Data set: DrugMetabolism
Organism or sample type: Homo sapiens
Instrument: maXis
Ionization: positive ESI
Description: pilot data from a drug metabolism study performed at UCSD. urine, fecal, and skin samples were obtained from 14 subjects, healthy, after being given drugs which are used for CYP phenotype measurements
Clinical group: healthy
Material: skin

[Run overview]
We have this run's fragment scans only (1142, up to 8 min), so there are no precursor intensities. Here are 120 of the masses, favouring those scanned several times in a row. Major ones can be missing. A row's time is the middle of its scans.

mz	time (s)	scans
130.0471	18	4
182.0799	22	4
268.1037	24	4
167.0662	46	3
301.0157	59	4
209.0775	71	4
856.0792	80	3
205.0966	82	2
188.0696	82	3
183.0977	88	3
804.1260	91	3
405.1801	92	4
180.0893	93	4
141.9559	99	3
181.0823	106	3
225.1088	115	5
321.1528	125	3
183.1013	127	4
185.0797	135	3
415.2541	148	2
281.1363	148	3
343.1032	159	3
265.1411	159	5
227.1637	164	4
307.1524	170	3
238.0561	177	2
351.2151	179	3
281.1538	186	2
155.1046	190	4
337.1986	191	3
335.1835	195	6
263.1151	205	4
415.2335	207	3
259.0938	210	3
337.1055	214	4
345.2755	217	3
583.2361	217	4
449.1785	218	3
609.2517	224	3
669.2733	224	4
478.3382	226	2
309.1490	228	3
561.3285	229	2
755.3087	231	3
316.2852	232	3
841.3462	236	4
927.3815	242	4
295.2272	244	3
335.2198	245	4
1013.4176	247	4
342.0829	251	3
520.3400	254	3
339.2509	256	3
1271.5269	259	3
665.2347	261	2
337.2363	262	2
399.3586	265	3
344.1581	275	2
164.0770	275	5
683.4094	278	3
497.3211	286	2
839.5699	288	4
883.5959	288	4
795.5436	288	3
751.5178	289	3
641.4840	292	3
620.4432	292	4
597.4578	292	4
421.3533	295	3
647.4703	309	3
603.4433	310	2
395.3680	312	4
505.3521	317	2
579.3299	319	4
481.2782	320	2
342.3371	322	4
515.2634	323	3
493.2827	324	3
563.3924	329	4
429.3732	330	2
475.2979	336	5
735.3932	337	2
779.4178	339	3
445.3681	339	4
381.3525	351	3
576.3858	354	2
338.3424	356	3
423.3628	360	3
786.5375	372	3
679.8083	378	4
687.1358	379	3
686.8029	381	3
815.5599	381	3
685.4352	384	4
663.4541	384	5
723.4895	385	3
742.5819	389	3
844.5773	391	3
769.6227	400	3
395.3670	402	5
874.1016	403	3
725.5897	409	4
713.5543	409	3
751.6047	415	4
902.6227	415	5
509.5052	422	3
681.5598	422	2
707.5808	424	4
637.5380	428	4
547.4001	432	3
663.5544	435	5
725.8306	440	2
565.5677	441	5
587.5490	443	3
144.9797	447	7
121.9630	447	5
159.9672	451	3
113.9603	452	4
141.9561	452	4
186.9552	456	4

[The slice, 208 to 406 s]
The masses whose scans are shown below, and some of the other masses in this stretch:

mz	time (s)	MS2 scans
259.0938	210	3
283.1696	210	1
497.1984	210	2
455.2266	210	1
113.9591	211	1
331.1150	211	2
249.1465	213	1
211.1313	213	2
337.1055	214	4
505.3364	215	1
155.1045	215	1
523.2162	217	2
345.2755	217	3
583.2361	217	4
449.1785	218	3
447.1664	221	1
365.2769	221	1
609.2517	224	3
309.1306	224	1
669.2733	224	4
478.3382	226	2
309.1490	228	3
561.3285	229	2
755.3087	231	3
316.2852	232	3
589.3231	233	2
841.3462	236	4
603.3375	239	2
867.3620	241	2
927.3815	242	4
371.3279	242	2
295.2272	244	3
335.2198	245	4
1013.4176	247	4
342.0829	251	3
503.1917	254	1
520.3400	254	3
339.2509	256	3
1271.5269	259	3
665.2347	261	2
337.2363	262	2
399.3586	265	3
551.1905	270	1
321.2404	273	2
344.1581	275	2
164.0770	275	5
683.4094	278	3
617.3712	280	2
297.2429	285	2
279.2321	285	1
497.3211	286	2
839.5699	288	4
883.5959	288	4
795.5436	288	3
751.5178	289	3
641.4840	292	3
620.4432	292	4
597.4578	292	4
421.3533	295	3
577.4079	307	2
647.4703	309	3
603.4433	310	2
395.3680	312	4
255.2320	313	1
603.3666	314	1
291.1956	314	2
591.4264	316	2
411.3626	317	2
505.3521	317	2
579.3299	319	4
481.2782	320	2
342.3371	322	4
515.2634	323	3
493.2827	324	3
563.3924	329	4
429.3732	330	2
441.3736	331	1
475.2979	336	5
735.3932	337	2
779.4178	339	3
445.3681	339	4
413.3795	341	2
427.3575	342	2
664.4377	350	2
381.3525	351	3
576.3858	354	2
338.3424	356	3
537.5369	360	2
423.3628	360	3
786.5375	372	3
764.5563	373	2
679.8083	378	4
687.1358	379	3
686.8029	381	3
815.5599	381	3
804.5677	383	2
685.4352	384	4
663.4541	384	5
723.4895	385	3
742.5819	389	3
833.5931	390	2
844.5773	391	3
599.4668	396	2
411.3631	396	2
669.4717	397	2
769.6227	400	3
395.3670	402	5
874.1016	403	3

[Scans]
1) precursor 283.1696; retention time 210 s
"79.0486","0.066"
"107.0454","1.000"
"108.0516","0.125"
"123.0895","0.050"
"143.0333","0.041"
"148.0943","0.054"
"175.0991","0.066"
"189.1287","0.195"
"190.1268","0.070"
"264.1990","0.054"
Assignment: Best ion formula, uncertain: C19H23O2+. A better scan would help confirm this. Some main peaks are unassigned, so the spectrum may be mixed.

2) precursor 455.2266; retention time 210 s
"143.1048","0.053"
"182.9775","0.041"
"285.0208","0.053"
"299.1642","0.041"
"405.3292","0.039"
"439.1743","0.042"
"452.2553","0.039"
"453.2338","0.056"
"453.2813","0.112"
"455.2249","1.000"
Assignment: Best ion formula, uncertain: C21H36NaO9+. Another ion of the same compound would help confirm this.

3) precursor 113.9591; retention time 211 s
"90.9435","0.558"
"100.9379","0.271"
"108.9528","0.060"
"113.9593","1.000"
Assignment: Reads as inorganic or metal-containing ion. A better scan would help confirm this. (p = 0.75)

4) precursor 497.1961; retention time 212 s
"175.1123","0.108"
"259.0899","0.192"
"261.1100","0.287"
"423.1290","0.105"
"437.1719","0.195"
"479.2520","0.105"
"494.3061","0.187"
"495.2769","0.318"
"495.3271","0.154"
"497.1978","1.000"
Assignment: Best ion formula, uncertain: C22H34NaO11+. A better scan would help confirm this.

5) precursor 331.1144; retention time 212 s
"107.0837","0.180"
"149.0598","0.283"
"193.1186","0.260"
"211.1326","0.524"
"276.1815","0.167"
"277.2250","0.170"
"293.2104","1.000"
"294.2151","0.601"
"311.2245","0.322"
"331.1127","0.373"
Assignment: Best ion formula, uncertain: C16H20NaO6+. A better scan would help confirm this. Some main peaks are unassigned, so the spectrum may be mixed.

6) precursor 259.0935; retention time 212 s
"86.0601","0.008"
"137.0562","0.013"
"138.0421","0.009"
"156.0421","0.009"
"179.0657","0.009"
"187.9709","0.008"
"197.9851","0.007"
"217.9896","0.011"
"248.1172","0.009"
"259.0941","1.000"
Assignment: Best ion formula, uncertain: C13H16NaO4+. A better scan would help confirm this.

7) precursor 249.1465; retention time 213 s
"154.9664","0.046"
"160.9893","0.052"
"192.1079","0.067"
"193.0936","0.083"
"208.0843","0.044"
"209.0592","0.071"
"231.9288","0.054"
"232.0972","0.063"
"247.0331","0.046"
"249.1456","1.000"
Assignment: The ion is C13H22NaO3+. Another ion of the same compound would help confirm this.

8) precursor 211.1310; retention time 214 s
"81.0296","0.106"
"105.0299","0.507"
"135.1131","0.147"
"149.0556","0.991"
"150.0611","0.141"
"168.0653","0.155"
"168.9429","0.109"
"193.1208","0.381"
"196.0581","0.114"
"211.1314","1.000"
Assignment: The ion is C12H19O3+. A better scan would help confirm this. Some main peaks are unassigned, so the spectrum may be mixed.

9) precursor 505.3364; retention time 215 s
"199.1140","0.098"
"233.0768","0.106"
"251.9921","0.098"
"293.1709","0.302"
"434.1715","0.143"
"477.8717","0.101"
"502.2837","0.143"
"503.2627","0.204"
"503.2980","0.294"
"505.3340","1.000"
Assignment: Best ion formula, uncertain: C24H50NaO9+. Another ion of the same compound would help confirm this.

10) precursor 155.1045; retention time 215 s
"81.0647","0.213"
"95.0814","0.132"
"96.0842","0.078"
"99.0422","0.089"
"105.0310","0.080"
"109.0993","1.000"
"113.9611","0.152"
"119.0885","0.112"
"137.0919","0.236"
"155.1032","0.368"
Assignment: Neutral losses: CH2O2 to 109.0993. Candidate ion formulas, none certain: C7H16NaO2+ 0.08. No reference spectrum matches.

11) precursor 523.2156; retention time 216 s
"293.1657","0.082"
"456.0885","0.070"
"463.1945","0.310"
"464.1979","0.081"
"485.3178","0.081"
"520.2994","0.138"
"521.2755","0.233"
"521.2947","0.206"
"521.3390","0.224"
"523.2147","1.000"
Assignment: Best ion formula, uncertain: C24H36NaO11+. A better scan would help confirm this.

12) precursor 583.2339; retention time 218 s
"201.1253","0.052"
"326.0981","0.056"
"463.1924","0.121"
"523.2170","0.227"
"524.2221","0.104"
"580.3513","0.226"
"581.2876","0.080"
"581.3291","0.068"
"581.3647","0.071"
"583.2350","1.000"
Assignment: Best ion formula, uncertain: C26H40NaO13+. A better scan would help confirm this.

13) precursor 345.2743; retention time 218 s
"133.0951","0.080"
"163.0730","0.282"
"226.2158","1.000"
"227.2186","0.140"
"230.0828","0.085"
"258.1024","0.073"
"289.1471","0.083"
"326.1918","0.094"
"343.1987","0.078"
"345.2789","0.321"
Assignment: Best ion formula, uncertain: C18H37N2O4+. A better scan would help confirm this. (p = 0.73).
Peak assignments:
  m/z 226.2158 C14H28NO+
  m/z 163.0730 C10H11O2+
  m/z 133.0951 C5H13N2O2+
Candidates for C18H36N2O4 [M+H]+, with the chance of each:
  30% CCCCCCCCCCCC(=O)NCCN(CCO)CC(=O)O
  70% other

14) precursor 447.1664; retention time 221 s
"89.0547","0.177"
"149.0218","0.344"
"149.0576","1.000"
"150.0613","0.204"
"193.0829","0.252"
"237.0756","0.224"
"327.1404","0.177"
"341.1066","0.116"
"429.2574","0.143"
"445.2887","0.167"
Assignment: C23H27O9+; most likely C23H26O9 as [M+H]+. No structure assigned. A better scan would help confirm this. (p = 0.75).
Peak assignments:
  m/z 327.1404 C16H23O7+
  m/z 237.0756 C12H13O5+
  m/z 149.0576 C9H9O2+
  m/z 149.0218 C8H5O3+
Candidates for C23H26O9 [M+H]+, with the chance of each:
  12% O=C(OCCOCCOC(=O)c1ccccc1C(=O)OCCOCCO)c1ccccc1 (in silico)
  88% other

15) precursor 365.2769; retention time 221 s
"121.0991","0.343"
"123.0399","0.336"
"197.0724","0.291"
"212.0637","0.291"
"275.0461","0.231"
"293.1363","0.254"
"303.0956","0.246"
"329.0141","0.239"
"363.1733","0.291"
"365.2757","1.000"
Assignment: Best ion formula, uncertain: C19H38N2NaO3+. A better scan would help confirm this.

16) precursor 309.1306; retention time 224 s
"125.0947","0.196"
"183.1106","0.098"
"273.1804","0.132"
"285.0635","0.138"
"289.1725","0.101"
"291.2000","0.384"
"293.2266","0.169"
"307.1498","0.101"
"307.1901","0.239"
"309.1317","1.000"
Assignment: Best ion formula, uncertain: C14H22NaO6+. This spectrum alone may not be enough to confirm it.

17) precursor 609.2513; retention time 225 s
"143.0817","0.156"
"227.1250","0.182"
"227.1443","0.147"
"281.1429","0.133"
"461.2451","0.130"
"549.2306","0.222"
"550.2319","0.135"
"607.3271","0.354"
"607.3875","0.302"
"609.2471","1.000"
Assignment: Best ion formula, uncertain: C28H42NaO13+. (p = 0.57).
Peak assignments:
  m/z 609.2471 C28H42NaO13+ (precursor)
  m/z 461.2451 C24H38NaO7+
  m/z 227.1443 C16H19O+

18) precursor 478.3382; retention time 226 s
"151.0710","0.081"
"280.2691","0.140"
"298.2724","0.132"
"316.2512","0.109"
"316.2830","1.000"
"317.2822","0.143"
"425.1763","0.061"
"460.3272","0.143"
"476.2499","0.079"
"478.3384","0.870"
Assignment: Tentatively the lipid HexCer 18:0;O2 (C24H47NO8, [M+H]+). (p = 0.58).
Peak assignments:
  m/z 478.3384 C24H48NO8+ (precursor)
  m/z 460.3272 C24H46NO7+
  m/z 317.2822 C22H37O+
  m/z 316.2830 C18H38NO3+
  m/z 298.2724 C18H36NO2+

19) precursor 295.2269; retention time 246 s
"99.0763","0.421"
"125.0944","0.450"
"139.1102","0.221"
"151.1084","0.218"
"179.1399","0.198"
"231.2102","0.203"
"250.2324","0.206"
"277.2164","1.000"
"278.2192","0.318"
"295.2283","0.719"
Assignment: The ion is C18H31O3+. (p = 0.99).
Peak assignments:
  m/z 295.2283 C18H31O3+ (precursor)
  m/z 277.2164 C18H29O2+
  m/z 231.2102 C17H27+
  m/z 139.1102 C9H15O+
  m/z 125.0944 C8H13O+

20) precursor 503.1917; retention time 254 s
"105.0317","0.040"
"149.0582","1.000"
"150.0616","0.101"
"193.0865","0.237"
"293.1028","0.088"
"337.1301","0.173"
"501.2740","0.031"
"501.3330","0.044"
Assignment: C26H31O10+; most likely C26H30O10 as [M+H]+. No structure assigned. (p = 0.96).
Peak assignments:
  m/z 337.1301 C17H21O7+
  m/z 293.1028 C15H17O6+
  m/z 193.0865 C11H13O3+
  m/z 149.0582 C9H9O2+
Candidates for C26H30O10 [M+H]+, with the chance of each:
  22% O=C(CCC(=O)OCCOCCOC(=O)c1ccccc1)OCCOCCOC(=O)c1ccccc1 (in silico)
  78% other

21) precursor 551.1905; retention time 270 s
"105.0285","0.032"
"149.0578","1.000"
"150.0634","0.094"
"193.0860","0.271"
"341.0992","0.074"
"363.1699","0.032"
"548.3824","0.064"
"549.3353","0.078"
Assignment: C30H31O10+; most likely C30H30O10 as [M+H]+. No structure assigned. (p = 0.94). Likely class: Benzene and substituted derivatives.
Peak assignments:
  m/z 341.0992 C19H17O6+
  m/z 193.0860 C11H13O3+
  m/z 149.0578 C9H9O2+
Candidates for C30H30O10 [M+H]+, with the chance of each:
  22% O=C(OCCOCCOC(=O)c1ccccc1C(=O)OCCOCCOC(=O)c1ccccc1)c1ccccc1 (in silico)
  78% other

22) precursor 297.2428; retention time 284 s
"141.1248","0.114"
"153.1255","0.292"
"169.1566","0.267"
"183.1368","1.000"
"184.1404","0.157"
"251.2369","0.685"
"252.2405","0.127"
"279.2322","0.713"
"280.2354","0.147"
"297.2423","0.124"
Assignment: C18H33O3+; most likely C18H32O3 as [M+H]+. No structure assigned. (p = 0.85).
Peak assignments:
  m/z 297.2423 C18H33O3+ (precursor)
  m/z 279.2322 C18H31O2+
  m/z 251.2369 C17H31O+
  m/z 183.1368 C11H19O2+
  m/z 169.1566 C11H21O+
  m/z 153.1255 C10H17O+

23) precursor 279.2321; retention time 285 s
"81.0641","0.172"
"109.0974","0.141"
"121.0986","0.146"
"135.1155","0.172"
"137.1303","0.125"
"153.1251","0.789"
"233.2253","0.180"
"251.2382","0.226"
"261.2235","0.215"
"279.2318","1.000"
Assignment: Appears at about the same time as scan 22, and the two masses fit one molecule, C18H32O3, as [M+H]+ there and [M+H-H2O]+ here. The ion is then C18H31O2+.
Peak assignments:
  m/z 279.2318 C18H31O2+ (precursor)
  m/z 251.2382 C17H31O+
  m/z 233.2253 C17H29+
  m/z 153.1251 C10H17O+
  m/z 137.1303 C10H17+
  m/z 135.1155 C10H15+

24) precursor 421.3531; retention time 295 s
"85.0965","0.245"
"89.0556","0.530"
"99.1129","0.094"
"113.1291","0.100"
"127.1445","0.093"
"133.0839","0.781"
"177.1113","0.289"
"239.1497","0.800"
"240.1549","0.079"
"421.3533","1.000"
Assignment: C23H49O6+; most likely C23H48O6 as [M+H]+. No structure assigned. (p = 0.97). Likely class: Organooxygen compounds.
Peak assignments:
  m/z 421.3533 C23H49O6+ (precursor)
  m/z 239.1497 C10H23O6+
Candidates for C23H48O6 [M+H]+, with the chance of each:
  46% 2-[2-[2-[2-(2-tridecoxyethoxy)ethoxy]ethoxy]ethoxy]ethanol, CCCCCCCCCCCCCOCCOCCOCCOCCOCCO
  4% CC(C)CC(C)CC(C)CC(C)COCCOCCOCCOCCOCCO
  3% CC(C)CC(C)CCCC(C)CCOCCOCCOCCOCCOCCO
  47% other

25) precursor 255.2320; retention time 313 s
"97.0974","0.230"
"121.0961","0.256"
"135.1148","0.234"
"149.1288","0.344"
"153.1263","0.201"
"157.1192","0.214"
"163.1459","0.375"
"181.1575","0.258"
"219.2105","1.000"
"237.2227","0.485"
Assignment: The ion is C16H31O2+. (p = 1.00).
Peak assignments:
  m/z 237.2227 C16H29O+
  m/z 219.2105 C16H27+
  m/z 181.1575 C12H21O+
  m/z 153.1263 C10H17O+
  m/z 135.1148 C10H15+

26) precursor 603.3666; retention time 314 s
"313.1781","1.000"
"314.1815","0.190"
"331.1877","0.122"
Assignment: The ion is C36H52NaO6+. (p = 0.99)

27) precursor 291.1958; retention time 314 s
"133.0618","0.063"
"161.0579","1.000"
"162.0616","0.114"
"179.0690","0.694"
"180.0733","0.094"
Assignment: [M+H]+, C18H26O3, CCCCC(CC)COC(=O)C=Cc1ccc(OC)cc1, Octinoxate [level 2].
Peak assignments:
  m/z 179.0690 C10H11O3+ from *OC(=O)C=Cc1ccc(OC)cc1
  m/z 161.0579 C10H9O2+ from *C(=O)C=Cc1ccc(OC)cc1

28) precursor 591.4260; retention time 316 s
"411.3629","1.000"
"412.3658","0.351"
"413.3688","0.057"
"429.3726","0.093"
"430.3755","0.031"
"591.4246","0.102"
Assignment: C35H59O7+; most likely C35H58O7 as [M+H]+. No structure assigned. (p = 0.95).
Peak assignments:
  m/z 591.4246 C35H59O7+ (precursor)
  m/z 429.3726 C29H49O2+
  m/z 411.3629 C29H47O+
Candidates for C35H58O7 [M+H]+, with the chance of each:
  47% CCC(CCC(C)C1CCC2C3C(=O)C=C4CC(OC5OC(CO)C(O)C(O)C5O)CCC4(C)C3CCC12C)C(C)C
  53% other

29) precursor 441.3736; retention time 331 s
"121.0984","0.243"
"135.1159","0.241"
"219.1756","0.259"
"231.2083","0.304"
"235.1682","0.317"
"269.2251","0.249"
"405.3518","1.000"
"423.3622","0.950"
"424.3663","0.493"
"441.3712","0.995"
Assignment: The ion is C30H49O2+. (p = 1.00).
Peak assignments:
  m/z 441.3712 C30H49O2+ (precursor)
  m/z 423.3622 C30H47O+
  m/z 405.3518 C30H45+
  m/z 269.2251 C20H29+
  m/z 235.1682 C15H23O2+
  m/z 231.2083 C17H27+
  m/z 219.1756 C15H23O+
  m/z 135.1159 C10H15+

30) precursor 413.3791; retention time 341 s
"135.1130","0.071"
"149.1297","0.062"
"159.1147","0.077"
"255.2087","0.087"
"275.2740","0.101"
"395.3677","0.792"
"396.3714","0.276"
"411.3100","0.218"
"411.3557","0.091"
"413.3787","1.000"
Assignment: Best ion formula, uncertain: C29H49O+. (p = 0.85).
Peak assignments:
  m/z 413.3787 C29H49O+ (precursor)
  m/z 395.3677 C29H47+
  m/z 275.2740 C20H35+
  m/z 255.2087 C19H27+
  m/z 159.1147 C12H15+

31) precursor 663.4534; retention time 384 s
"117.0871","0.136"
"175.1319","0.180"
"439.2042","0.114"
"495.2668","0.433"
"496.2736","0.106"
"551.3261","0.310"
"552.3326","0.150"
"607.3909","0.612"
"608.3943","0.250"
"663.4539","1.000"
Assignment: C42H63O4P, [M+H]+: Tris(2,4-di-tert-butylphenyl)phosphate or an isomer (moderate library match). CC(C)(C)c1ccc(OP(=O)(Oc2ccc(C(C)(C)C)cc2C(C)(C)C)Oc2ccc(C(C)(C)C)cc2C(C)(C)C)c(C(C)(C)C)c1.
Peak assignments:
  m/z 663.4539 C42H64O4P+ (precursor)
  m/z 607.3909 C38H56O4P+
  m/z 551.3261 C34H48O4P+
  m/z 495.2668 C30H40O4P+
  m/z 439.2042 C26H32O4P+

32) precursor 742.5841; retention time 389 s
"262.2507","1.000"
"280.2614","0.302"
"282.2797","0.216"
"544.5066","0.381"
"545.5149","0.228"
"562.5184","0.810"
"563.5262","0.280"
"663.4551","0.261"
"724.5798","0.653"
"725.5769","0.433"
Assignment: Likely the lipid HexCer 36:2;O3 (C42H79NO9, [M+H]+). (p = 0.75).
Peak assignments:
  m/z 562.5184 C36H68NO3+
  m/z 545.5149 C33H69O5+
  m/z 544.5066 C36H66NO2+
  m/z 282.2797 C18H36NO+
  m/z 280.2614 C18H34NO+
  m/z 262.2507 C18H32N+

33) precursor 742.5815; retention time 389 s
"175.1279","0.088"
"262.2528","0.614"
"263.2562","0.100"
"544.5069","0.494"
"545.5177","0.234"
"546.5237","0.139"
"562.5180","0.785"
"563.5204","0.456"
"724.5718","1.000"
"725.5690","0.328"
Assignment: C42H80NO9+; most likely C42H79NO9 as [M+H]+. No structure assigned. (p = 0.95). Likely class: Sphingolipids.
Peak assignments:
  m/z 724.5718 C42H78NO8+
  m/z 563.5204 C40H67O+
  m/z 562.5180 C36H68NO3+
  m/z 546.5237 C36H68NO2+
  m/z 544.5069 C36H66NO2+
  m/z 262.2528 C18H32N+

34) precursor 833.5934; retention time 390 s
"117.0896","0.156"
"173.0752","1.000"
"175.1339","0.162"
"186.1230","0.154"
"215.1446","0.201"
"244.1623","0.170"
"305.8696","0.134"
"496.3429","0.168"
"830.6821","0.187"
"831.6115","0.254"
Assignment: Best ion formula, uncertain: C48H83NO8P+. What was isolated is the M+1 isotope of that ion.

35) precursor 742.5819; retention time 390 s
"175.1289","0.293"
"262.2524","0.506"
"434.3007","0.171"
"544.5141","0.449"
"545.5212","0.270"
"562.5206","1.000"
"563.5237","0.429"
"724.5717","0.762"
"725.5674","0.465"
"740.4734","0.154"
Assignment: Likely the lipid HexCer 36:2;O3 (C42H79NO9, [M+H]+). (p = 0.77).
Peak assignments:
  m/z 724.5717 C42H78NO8+
  m/z 562.5206 C36H68NO3+
  m/z 545.5212 C37H69O2+
  m/z 262.2524 C18H32N+

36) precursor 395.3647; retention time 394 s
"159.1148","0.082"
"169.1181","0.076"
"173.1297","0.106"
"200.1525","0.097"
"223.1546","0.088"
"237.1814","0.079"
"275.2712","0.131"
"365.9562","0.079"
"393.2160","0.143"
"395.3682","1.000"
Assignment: The ion is C29H47+. A better scan would help confirm this.

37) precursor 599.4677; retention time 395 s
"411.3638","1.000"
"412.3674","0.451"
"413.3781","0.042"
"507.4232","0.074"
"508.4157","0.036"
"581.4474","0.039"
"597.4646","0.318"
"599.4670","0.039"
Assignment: Best ion formula, uncertain: C38H63O5+. A better scan would help confirm this. (p = 0.72).
Peak assignments:
  m/z 599.4670 C38H63O5+ (precursor)
  m/z 413.3781 C29H49O+
  m/z 411.3638 C29H47O+
Candidates for C38H62O5 [M+H]+, with the chance of each:
  10% CCC(CCC(C)C1CCC2C3C(=O)C=C4CC(OC(=O)CCCCCCCC(=O)O)CCC4(C)C3CCC12C)C(C)C (in silico)
  90% other

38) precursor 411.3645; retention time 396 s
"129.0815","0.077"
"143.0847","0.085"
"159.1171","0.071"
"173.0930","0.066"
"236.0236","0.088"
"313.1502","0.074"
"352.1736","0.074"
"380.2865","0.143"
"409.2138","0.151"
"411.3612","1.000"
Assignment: Best ion formula, uncertain: C29H47O+. A better scan would help confirm this.

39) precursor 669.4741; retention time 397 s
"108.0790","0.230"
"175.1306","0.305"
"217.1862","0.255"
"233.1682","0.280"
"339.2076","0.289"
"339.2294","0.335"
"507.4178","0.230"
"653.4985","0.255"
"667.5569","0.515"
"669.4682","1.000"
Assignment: Neutral losses: C6H10O5 to 507.4178. No formula scored well. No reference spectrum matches.

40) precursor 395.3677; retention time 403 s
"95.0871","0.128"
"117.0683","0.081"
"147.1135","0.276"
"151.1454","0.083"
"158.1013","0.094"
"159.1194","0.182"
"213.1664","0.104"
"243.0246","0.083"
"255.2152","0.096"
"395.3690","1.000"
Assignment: Best ion formula, uncertain: C29H47+. A better scan would help confirm this.

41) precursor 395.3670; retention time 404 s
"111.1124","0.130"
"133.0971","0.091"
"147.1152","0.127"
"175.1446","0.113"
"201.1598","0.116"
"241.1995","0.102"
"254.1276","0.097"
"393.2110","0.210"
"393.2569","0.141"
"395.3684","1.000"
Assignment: Best ion formula, uncertain: C29H47+. A better scan would help confirm this.

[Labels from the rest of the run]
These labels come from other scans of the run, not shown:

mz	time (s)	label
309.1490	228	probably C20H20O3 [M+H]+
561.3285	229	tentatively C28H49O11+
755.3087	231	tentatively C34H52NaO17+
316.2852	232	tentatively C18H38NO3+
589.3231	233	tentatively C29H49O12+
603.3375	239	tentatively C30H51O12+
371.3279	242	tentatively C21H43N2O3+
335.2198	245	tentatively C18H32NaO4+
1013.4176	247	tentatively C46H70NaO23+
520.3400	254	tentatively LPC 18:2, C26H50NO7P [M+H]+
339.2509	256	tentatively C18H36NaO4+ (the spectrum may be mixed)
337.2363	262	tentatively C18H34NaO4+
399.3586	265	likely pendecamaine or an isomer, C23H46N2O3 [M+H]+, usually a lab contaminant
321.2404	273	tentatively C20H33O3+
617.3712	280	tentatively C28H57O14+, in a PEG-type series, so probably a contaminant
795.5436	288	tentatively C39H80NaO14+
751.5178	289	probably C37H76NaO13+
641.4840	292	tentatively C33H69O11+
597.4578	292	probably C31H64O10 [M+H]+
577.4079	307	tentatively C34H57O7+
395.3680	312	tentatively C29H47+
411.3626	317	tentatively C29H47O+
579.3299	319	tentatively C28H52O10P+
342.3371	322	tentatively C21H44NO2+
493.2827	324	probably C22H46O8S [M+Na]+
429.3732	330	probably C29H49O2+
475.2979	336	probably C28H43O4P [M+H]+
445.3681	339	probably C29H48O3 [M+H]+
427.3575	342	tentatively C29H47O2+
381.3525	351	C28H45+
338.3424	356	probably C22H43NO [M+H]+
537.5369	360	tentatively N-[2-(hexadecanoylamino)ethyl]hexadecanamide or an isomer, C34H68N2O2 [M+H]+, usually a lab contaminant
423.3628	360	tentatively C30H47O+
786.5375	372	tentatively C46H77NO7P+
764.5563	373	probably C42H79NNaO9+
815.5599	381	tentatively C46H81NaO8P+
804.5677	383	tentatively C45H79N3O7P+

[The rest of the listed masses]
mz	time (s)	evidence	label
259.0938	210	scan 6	tentatively C13H16NaO4+
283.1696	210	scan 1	tentatively C19H23O2+ (the spectrum may be mixed)
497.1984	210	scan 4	tentatively C22H34NaO11+
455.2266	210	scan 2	tentatively C21H36NaO9+
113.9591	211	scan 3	probably an inorganic or metal-containing ion
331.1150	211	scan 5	tentatively C16H20NaO6+ (the spectrum may be mixed)
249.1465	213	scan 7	probably C13H22NaO3+
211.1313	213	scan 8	probably C12H19O3+ (the spectrum may be mixed)
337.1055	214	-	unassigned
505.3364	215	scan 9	tentatively C24H50NaO9+
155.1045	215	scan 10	unassigned
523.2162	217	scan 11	tentatively C24H36NaO11+
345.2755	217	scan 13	tentatively C18H37N2O4+
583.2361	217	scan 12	tentatively C26H40NaO13+
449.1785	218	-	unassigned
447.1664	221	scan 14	probably C23H26O9 [M+H]+
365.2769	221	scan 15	tentatively C19H38N2NaO3+
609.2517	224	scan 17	tentatively C28H42NaO13+
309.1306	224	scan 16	tentatively C14H22NaO6+
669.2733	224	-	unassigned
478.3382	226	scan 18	tentatively HexCer 18:0;O2, C24H47NO8 [M+H]+
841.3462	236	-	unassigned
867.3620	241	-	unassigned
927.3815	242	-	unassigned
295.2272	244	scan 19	C18H31O3+
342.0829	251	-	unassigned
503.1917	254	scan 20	probably C26H30O10 [M+H]+
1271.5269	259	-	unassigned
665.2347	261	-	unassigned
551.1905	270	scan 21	probably C30H30O10 [M+H]+
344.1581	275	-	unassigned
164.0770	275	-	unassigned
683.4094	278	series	likely an ethoxylated polymer, in a series with steps of C2H4O
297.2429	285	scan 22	probably C18H32O3 [M+H]+
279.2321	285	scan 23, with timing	probably [M+H-H2O]+ of the molecule that gives 297.2429 (C18H32O3)
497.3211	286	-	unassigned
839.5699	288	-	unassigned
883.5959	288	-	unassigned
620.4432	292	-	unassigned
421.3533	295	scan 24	probably C23H48O6 [M+H]+
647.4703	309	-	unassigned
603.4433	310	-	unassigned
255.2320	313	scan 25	C16H31O2+
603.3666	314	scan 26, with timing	probably [2M+Na]+ of the molecule that gives 291.1956 (putatively Octinoxate), usually a lab contaminant
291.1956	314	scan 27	putatively Octinoxate, C18H26O3 [M+H]+, usually a lab contaminant
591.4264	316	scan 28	probably C35H58O7 [M+H]+
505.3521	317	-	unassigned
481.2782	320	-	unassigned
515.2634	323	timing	probably [M+2Na-H]+ of the molecule that gives 493.2827 (C22H46O8S)
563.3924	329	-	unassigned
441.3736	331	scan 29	C30H49O2+
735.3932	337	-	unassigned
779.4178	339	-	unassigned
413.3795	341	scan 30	tentatively C29H49O+
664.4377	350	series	likely an ethoxylated polymer, in a series with steps of C2H4O
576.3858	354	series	likely an ethoxylated polymer, in a series with steps of C2H4O
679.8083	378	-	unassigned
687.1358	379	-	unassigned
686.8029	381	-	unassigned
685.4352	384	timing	probably [M+Na]+ of the molecule that gives 663.4541 (tentatively Tris(2,4-di-tert-butylphenyl)phosphate or an isomer), usually a lab contaminant
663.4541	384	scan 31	tentatively Tris(2,4-di-tert-butylphenyl)phosphate or an isomer, C42H63O4P [M+H]+, usually a lab contaminant
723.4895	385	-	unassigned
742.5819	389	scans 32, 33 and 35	likely HexCer 36:2;O3, C42H79NO9 [M+H]+
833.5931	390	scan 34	perhaps an isotope peak of C48H83NO8P+
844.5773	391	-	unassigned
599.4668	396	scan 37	tentatively C38H63O5+
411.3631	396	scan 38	tentatively C29H47O+
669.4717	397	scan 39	unassigned
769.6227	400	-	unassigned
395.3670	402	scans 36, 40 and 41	probably C29H47+
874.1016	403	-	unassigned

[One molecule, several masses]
- At 285 s, 2 masses probably come from one molecule, C18H32O3: 297.2429 [M+H]+ and 279.2321 [M+H-H2O]+.
- At 314 s, 2 masses probably come from one molecule, putatively Octinoxate (C18H26O3), usually a lab contaminant: 291.1956 [M+H]+ and 603.3666 [2M+Na]+.
- At 324 s, 2 masses probably come from one molecule, C22H46O8S: 493.2827 [M+Na]+ and 515.2634 [M+2Na-H]+.
- At 384 s, 2 masses probably come from one molecule, tentatively Tris(2,4-di-tert-butylphenyl)phosphate or an isomer (C42H63O4P), usually a lab contaminant: 663.4541 [M+H]+ and 685.4352 [M+Na]+.